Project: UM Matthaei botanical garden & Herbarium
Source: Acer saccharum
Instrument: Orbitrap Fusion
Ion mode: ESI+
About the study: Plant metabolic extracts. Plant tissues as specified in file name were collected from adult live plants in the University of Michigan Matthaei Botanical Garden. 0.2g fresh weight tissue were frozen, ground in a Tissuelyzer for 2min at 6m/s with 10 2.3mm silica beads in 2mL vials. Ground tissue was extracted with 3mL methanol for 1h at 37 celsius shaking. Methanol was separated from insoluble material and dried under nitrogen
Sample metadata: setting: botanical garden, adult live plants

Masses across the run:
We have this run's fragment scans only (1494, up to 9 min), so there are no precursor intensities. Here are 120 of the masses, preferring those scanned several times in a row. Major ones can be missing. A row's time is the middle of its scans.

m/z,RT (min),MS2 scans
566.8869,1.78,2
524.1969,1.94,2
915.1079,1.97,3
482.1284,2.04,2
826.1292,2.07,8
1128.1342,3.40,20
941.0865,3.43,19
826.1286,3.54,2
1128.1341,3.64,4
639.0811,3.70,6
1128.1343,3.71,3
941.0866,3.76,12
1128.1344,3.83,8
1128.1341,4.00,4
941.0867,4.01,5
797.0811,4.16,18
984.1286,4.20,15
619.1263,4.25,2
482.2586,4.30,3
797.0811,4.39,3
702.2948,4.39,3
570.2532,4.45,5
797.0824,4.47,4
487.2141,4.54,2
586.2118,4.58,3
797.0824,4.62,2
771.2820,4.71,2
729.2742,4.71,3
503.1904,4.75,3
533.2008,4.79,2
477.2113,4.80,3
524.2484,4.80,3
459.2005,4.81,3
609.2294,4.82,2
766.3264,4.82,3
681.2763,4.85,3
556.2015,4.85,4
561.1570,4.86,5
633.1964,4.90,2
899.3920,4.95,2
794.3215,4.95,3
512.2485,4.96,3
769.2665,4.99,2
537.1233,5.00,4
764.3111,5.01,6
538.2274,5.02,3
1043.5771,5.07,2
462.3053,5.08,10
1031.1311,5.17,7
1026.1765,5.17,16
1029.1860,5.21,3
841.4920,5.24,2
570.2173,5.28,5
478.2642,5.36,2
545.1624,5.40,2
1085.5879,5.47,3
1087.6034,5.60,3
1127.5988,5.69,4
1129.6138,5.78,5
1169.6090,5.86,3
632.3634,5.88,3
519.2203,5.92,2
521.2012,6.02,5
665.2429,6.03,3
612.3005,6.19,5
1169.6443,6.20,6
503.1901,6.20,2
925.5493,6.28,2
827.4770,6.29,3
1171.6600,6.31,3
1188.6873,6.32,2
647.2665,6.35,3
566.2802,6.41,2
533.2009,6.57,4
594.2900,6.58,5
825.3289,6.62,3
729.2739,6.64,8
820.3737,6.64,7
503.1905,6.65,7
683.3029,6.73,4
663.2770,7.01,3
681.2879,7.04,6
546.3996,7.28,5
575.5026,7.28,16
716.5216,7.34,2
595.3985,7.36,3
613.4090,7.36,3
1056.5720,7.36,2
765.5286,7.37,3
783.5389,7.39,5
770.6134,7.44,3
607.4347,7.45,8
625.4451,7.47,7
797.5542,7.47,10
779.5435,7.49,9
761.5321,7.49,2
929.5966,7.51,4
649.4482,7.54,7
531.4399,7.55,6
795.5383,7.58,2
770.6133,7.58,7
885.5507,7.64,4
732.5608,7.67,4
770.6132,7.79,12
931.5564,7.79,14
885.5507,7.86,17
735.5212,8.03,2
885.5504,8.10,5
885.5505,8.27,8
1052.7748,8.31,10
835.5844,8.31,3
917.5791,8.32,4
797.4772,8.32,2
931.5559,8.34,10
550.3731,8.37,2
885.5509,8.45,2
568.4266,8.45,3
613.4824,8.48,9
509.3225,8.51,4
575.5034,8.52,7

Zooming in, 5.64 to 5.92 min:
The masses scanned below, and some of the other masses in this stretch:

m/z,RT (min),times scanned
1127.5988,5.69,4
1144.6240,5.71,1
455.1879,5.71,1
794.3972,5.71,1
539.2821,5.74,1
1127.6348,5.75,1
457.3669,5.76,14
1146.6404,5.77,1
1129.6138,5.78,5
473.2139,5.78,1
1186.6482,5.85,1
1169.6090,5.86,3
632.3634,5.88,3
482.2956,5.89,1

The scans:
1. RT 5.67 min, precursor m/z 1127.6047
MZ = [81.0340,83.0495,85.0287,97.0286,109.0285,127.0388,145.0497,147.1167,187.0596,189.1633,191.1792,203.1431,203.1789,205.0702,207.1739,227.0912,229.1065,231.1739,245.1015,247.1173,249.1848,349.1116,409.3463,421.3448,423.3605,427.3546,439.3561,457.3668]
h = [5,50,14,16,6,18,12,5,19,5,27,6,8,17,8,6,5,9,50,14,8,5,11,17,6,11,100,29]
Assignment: Tentative composition C57H91O22+. (p = 0.83)

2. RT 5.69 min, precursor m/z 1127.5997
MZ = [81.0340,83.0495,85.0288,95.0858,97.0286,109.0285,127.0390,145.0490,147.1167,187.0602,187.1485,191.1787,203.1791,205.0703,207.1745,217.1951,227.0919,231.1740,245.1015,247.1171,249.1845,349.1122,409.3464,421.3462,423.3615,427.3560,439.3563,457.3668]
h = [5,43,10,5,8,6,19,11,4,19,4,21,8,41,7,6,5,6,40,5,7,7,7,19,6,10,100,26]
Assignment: Fragments: 439.3563 C30H47O2+, 83.0495 C5H7O+. Tentative composition C57H91O22+. (p = 0.83)

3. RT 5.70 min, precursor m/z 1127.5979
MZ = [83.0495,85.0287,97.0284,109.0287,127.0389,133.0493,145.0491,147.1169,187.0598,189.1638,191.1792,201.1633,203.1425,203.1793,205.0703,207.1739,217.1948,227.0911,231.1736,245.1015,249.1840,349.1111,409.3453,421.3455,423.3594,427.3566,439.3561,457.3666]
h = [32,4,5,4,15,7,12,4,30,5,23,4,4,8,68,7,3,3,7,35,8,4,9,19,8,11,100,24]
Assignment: Tentative composition C57H91O22+. (p = 0.83)

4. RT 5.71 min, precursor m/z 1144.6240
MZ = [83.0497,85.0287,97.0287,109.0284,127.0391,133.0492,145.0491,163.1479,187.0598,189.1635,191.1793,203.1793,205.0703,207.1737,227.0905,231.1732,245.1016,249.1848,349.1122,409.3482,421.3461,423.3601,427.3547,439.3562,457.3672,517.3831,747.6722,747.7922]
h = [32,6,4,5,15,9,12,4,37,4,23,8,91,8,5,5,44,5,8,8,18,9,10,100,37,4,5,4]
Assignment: Tentative composition C57H94NO22+. This ion alone may not settle the call. (p = 0.81)

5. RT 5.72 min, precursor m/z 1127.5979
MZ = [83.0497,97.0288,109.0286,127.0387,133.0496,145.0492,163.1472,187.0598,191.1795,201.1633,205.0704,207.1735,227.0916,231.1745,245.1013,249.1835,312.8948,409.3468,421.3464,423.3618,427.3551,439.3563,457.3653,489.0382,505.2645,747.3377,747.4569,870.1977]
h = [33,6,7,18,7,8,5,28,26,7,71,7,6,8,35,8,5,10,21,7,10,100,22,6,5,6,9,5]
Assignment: Tentative composition C57H91O22+. (p = 0.83)

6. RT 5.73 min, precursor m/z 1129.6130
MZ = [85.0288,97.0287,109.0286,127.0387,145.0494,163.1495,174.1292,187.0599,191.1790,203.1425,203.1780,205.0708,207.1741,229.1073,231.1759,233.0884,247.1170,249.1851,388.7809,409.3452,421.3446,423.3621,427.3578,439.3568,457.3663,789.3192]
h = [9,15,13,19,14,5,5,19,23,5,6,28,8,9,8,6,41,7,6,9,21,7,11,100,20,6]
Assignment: By mass alone: 109.0286 C6H5O2+, 97.0287 C5H5O2+, 85.0288 C4H5O2+.

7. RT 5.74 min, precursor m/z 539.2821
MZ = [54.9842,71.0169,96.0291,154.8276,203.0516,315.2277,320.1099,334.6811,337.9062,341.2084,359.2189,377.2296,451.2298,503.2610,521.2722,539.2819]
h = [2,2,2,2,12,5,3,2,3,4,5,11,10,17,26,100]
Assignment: Peaks explained: 521.2722 C26H42NaO9+, 203.0516 C6H12NaO6+. C26H44NaO10+; most likely C26H44O10 as [M+Na]+. No structure assigned. (p = 0.98)

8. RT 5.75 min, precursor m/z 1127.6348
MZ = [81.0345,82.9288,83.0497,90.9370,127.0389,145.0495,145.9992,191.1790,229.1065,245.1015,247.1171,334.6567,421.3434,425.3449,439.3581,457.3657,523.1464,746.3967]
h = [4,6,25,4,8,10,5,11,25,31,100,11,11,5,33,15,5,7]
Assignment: By mass alone: 127.0389 C6H7O3+, 83.0497 C5H7O+.

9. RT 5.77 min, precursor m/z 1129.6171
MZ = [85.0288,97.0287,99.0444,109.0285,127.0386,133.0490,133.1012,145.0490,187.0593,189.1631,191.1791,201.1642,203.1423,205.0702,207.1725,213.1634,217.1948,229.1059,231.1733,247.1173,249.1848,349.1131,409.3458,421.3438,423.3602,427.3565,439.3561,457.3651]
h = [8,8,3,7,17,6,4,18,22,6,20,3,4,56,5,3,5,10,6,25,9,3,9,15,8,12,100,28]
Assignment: By mass alone: 109.0285 C6H5O2+, 97.0287 C5H5O2+, 85.0288 C4H5O2+.

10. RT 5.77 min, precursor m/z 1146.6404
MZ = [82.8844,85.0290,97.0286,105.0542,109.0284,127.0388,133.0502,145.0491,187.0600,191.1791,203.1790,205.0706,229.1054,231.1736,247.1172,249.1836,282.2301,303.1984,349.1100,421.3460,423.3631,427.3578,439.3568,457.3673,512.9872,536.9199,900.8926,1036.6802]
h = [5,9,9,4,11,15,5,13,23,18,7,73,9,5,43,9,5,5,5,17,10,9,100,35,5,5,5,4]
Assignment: By mass alone: 127.0388 C6H7O3+, 109.0284 C6H5O2+, 97.0286 C5H5O2+, 85.0290 C4H5O2+.

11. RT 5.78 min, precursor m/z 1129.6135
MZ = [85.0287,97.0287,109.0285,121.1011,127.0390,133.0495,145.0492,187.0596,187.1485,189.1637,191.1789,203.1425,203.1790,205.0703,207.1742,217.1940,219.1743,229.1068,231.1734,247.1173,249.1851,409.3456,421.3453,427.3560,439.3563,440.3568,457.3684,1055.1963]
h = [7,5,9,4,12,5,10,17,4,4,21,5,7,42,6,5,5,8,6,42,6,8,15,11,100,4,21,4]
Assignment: By mass alone: 127.0390 C6H7O3+, 109.0285 C6H5O2+, 97.0287 C5H5O2+, 85.0287 C4H5O2+.

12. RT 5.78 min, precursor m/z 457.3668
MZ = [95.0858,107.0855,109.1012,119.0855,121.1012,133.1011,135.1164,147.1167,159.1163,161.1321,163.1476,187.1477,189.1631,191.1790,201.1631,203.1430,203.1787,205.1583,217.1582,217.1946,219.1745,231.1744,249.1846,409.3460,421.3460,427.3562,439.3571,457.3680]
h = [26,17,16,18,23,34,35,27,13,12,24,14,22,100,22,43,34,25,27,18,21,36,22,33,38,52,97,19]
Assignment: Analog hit: Hederagenin | CC1(C)CCC2(C(=O)O)CCC3(C)C(=CCC4C5(C)CCC(O)C(C)(CO)C5CCC43C)C2C1 | [M+H]+ | delta -15.9949 | -O. That gives C30H48O3 ([M+H]+). The link is tentative.

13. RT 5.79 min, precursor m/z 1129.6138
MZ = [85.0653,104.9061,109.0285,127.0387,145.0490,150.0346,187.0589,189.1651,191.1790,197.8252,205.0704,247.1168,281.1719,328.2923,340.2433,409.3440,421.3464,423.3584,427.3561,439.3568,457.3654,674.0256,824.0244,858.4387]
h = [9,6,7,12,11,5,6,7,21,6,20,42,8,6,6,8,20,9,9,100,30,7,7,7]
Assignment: By mass alone: 109.0285 C6H5O2+, 85.0653 C5H9O+.

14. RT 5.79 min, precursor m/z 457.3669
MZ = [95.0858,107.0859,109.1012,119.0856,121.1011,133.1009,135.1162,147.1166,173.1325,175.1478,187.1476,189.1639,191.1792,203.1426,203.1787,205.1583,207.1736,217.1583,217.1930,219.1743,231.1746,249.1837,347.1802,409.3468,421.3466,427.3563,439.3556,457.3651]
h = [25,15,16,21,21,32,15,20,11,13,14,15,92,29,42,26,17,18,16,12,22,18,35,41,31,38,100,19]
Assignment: Assigned ions: 439.3556 C30H47O2+, 427.3563 C29H47O2+, 409.3468 C29H45O+, 203.1787 C15H23+, 191.1792 C14H23+, 133.1009 C10H13+. Ion formula C30H49O3+; adduct and structure open. (p = 1.00) Likely class: Prenol lipids.

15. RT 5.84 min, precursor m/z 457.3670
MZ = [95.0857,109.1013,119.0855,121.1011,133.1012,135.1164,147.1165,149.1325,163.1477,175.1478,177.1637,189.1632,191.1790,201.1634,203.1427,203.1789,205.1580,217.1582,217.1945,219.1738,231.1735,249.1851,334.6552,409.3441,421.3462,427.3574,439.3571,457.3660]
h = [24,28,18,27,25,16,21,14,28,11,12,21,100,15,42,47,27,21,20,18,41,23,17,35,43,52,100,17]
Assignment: Level 3: related to the [M+H]+ ion of Betulin, C=C(C)C1CCC2(CO)CCC3(C)C(CCC4C5(C)CCC(O)C(C)(C)C5CCC43C)C12, with +O -H2 (+13.9793 Da). Formula C30H48O3, [M+H]+. The link is tentative.

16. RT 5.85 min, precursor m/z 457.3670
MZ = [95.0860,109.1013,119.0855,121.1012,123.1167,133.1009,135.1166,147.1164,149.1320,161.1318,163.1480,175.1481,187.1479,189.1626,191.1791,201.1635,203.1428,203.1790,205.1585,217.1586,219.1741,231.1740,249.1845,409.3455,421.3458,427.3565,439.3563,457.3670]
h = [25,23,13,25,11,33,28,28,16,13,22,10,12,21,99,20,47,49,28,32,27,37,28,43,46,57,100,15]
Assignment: Fragment formulas: 439.3563 C30H47O2+, 191.1791 C14H23+. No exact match. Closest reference: Hederagenin, CC1(C)CCC2(C(=O)O)CCC3(C)C(=CCC4C5(C)CCC(O)C(C)(CO)C5CCC43C)C2C1 ([M+H]+ 473.3625), shifted by -15.9949 (-O). So [M+H]+ of C30H48O3. The link is tentative.

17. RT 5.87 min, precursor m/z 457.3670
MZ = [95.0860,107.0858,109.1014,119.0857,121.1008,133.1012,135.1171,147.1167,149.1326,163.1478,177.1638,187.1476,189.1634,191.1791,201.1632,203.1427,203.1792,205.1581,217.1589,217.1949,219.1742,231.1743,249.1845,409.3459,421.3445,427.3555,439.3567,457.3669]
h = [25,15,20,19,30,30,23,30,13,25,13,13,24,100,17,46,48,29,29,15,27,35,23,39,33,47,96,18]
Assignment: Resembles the [M+H]+ spectrum of Hederagenin (CC1(C)CCC2(C(=O)O)CCC3(C)C(=CCC4C5(C)CCC(O)C(C)(CO)C5CCC43C)C2C1, m/z 473.3625); the precursor differs by -O. Ion C30H49O3+, neutral C30H48O3. The formula is firmer than the structure.

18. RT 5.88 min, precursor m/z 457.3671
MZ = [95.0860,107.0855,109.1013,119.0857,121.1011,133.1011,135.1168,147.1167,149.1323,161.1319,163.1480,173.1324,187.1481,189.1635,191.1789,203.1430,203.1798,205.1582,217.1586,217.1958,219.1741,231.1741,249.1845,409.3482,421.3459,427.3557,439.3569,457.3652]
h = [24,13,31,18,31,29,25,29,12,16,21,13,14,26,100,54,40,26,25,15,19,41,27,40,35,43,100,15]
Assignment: Peaks explained: 439.3569 C30H47O2+, 427.3557 C29H47O2+, 231.1741 C16H23O+, 203.1798 C15H23+, 203.1430 C14H19O+, 191.1789 C14H23+. Ion formula C30H49O3+; adduct and structure open. (p = 1.00) Likely class: Prenol lipids.

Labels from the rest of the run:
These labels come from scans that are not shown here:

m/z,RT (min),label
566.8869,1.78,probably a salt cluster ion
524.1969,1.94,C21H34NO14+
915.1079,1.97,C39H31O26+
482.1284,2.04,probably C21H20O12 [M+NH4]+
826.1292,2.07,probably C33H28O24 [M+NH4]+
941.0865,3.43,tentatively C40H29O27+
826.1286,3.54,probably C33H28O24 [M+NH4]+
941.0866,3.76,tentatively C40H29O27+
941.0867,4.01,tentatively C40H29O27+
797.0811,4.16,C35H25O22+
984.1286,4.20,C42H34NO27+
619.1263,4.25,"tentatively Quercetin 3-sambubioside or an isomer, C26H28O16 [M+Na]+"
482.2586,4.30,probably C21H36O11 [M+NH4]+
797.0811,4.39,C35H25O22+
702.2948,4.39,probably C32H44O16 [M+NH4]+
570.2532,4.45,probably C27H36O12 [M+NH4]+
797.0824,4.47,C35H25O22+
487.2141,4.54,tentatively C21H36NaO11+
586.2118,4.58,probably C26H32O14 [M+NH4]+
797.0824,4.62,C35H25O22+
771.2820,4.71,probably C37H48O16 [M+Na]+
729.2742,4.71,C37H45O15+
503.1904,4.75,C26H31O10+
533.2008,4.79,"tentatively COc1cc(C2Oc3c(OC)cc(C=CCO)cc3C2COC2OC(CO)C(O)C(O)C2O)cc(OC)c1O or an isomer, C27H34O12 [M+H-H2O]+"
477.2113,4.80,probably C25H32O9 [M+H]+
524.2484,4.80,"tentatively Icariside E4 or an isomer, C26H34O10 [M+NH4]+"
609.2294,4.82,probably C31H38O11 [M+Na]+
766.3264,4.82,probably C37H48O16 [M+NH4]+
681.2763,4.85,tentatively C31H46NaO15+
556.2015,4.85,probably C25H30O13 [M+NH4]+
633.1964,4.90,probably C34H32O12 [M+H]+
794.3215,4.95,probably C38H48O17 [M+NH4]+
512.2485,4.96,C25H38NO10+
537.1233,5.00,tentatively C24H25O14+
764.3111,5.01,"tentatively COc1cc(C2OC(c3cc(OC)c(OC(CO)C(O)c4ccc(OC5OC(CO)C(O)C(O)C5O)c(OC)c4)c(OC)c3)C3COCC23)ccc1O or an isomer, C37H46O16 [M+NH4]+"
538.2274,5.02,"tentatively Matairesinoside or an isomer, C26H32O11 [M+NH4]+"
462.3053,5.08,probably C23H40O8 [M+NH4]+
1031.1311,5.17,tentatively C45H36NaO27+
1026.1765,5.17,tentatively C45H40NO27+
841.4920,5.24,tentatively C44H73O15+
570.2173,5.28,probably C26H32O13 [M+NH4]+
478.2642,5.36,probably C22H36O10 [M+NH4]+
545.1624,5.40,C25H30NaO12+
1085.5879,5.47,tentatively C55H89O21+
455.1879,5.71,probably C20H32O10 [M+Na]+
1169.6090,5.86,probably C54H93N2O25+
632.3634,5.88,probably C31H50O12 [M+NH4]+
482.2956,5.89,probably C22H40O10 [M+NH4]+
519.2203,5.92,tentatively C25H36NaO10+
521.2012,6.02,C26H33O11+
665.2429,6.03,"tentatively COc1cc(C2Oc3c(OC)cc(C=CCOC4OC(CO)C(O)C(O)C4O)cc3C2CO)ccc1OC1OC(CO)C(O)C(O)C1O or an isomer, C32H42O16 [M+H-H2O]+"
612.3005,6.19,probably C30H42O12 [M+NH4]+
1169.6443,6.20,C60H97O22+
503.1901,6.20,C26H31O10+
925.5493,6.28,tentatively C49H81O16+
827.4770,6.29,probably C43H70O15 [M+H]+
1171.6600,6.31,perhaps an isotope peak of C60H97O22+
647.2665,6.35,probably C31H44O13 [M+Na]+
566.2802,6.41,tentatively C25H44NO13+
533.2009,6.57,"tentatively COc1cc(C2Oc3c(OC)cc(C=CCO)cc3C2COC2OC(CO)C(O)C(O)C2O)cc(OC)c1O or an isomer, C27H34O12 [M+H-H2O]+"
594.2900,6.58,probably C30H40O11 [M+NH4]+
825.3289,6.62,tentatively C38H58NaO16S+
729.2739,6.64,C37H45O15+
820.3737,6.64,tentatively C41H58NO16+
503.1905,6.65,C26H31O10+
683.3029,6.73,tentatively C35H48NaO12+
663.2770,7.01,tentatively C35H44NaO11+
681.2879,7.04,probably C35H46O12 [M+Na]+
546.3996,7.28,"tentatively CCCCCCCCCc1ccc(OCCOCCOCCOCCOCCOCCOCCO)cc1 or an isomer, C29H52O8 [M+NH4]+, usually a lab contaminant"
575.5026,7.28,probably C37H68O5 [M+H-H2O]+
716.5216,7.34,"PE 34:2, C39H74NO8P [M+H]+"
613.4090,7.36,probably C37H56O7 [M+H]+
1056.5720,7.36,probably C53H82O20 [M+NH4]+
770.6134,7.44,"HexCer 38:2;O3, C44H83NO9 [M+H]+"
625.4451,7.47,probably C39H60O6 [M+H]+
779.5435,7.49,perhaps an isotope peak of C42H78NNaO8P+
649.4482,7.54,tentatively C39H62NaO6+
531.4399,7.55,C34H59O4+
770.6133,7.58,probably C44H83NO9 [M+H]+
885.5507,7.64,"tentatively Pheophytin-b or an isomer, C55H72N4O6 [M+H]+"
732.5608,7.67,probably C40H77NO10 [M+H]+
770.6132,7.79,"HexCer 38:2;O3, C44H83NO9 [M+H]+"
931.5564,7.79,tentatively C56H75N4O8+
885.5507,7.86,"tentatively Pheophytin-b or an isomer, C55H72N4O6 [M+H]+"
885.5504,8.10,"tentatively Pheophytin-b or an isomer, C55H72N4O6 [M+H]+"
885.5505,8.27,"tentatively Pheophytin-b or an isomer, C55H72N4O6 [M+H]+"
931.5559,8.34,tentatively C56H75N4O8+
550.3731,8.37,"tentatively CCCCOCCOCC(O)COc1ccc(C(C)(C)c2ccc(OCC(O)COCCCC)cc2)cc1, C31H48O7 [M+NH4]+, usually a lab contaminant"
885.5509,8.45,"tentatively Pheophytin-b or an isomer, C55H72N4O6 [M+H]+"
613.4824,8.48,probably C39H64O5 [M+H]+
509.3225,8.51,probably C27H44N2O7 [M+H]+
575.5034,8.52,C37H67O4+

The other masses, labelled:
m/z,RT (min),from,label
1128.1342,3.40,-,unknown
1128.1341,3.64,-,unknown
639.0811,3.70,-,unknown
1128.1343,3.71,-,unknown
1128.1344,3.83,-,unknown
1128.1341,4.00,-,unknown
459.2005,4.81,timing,probably [M+H-H2O]+ of the molecule that gives 477.2113 (C25H32O9)
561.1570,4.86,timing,probably [M+Na]+ of the molecule that gives 556.2015 (C25H30O13)
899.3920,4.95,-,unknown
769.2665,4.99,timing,probably [M+Na]+ of the molecule that gives 764.3111 (C37H46O16)
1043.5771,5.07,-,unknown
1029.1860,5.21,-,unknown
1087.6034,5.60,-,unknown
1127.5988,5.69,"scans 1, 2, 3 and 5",tentatively C57H91O22+
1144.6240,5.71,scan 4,tentatively C57H94NO22+
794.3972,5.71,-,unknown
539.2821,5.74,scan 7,probably C26H44O10 [M+Na]+
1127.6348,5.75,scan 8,unknown
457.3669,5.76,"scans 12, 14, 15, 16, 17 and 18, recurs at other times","probably C30H48O3 [M+H]+ (perhaps background, or a peak's tail)"
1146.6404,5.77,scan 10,unknown
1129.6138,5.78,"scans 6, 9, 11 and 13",unknown
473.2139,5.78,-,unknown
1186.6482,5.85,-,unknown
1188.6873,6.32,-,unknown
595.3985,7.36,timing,probably [M+H-H2O]+ of the molecule that gives 613.4090 (C37H56O7)
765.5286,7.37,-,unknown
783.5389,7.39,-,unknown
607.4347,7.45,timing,probably [M+H-H2O]+ of the molecule that gives 625.4451 (C39H60O6)
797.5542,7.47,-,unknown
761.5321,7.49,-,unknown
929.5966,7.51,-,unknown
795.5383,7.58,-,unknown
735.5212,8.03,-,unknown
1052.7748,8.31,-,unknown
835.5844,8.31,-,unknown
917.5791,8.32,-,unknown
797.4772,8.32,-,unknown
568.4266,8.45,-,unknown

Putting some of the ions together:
- At 4.80 min, 2 masses probably come from one molecule, C25H32O9: 477.2113 [M+H]+ and 459.2005 [M+H-H2O]+.
- At 4.85 min, 2 masses probably come from one molecule, C25H30O13: 556.2015 [M+NH4]+ and 561.1570 [M+Na]+.
- At 5.01 min, 2 masses probably come from one molecule, tentatively COc1cc(C2OC(c3cc(OC)c(OC(CO)C(O)c4ccc(OC5OC(CO)C(O)C(O)C5O)c(OC)c4)c(OC)c3)C3COCC23)ccc1O or an isomer (C37H46O16): 764.3111 [M+NH4]+ and 769.2665 [M+Na]+.
- At 7.36 min, 2 masses probably come from one molecule, C37H56O7: 613.4090 [M+H]+ and 595.3985 [M+H-H2O]+.
- At 7.47 min, 2 masses probably come from one molecule, C39H60O6: 625.4451 [M+H]+ and 607.4347 [M+H-H2O]+.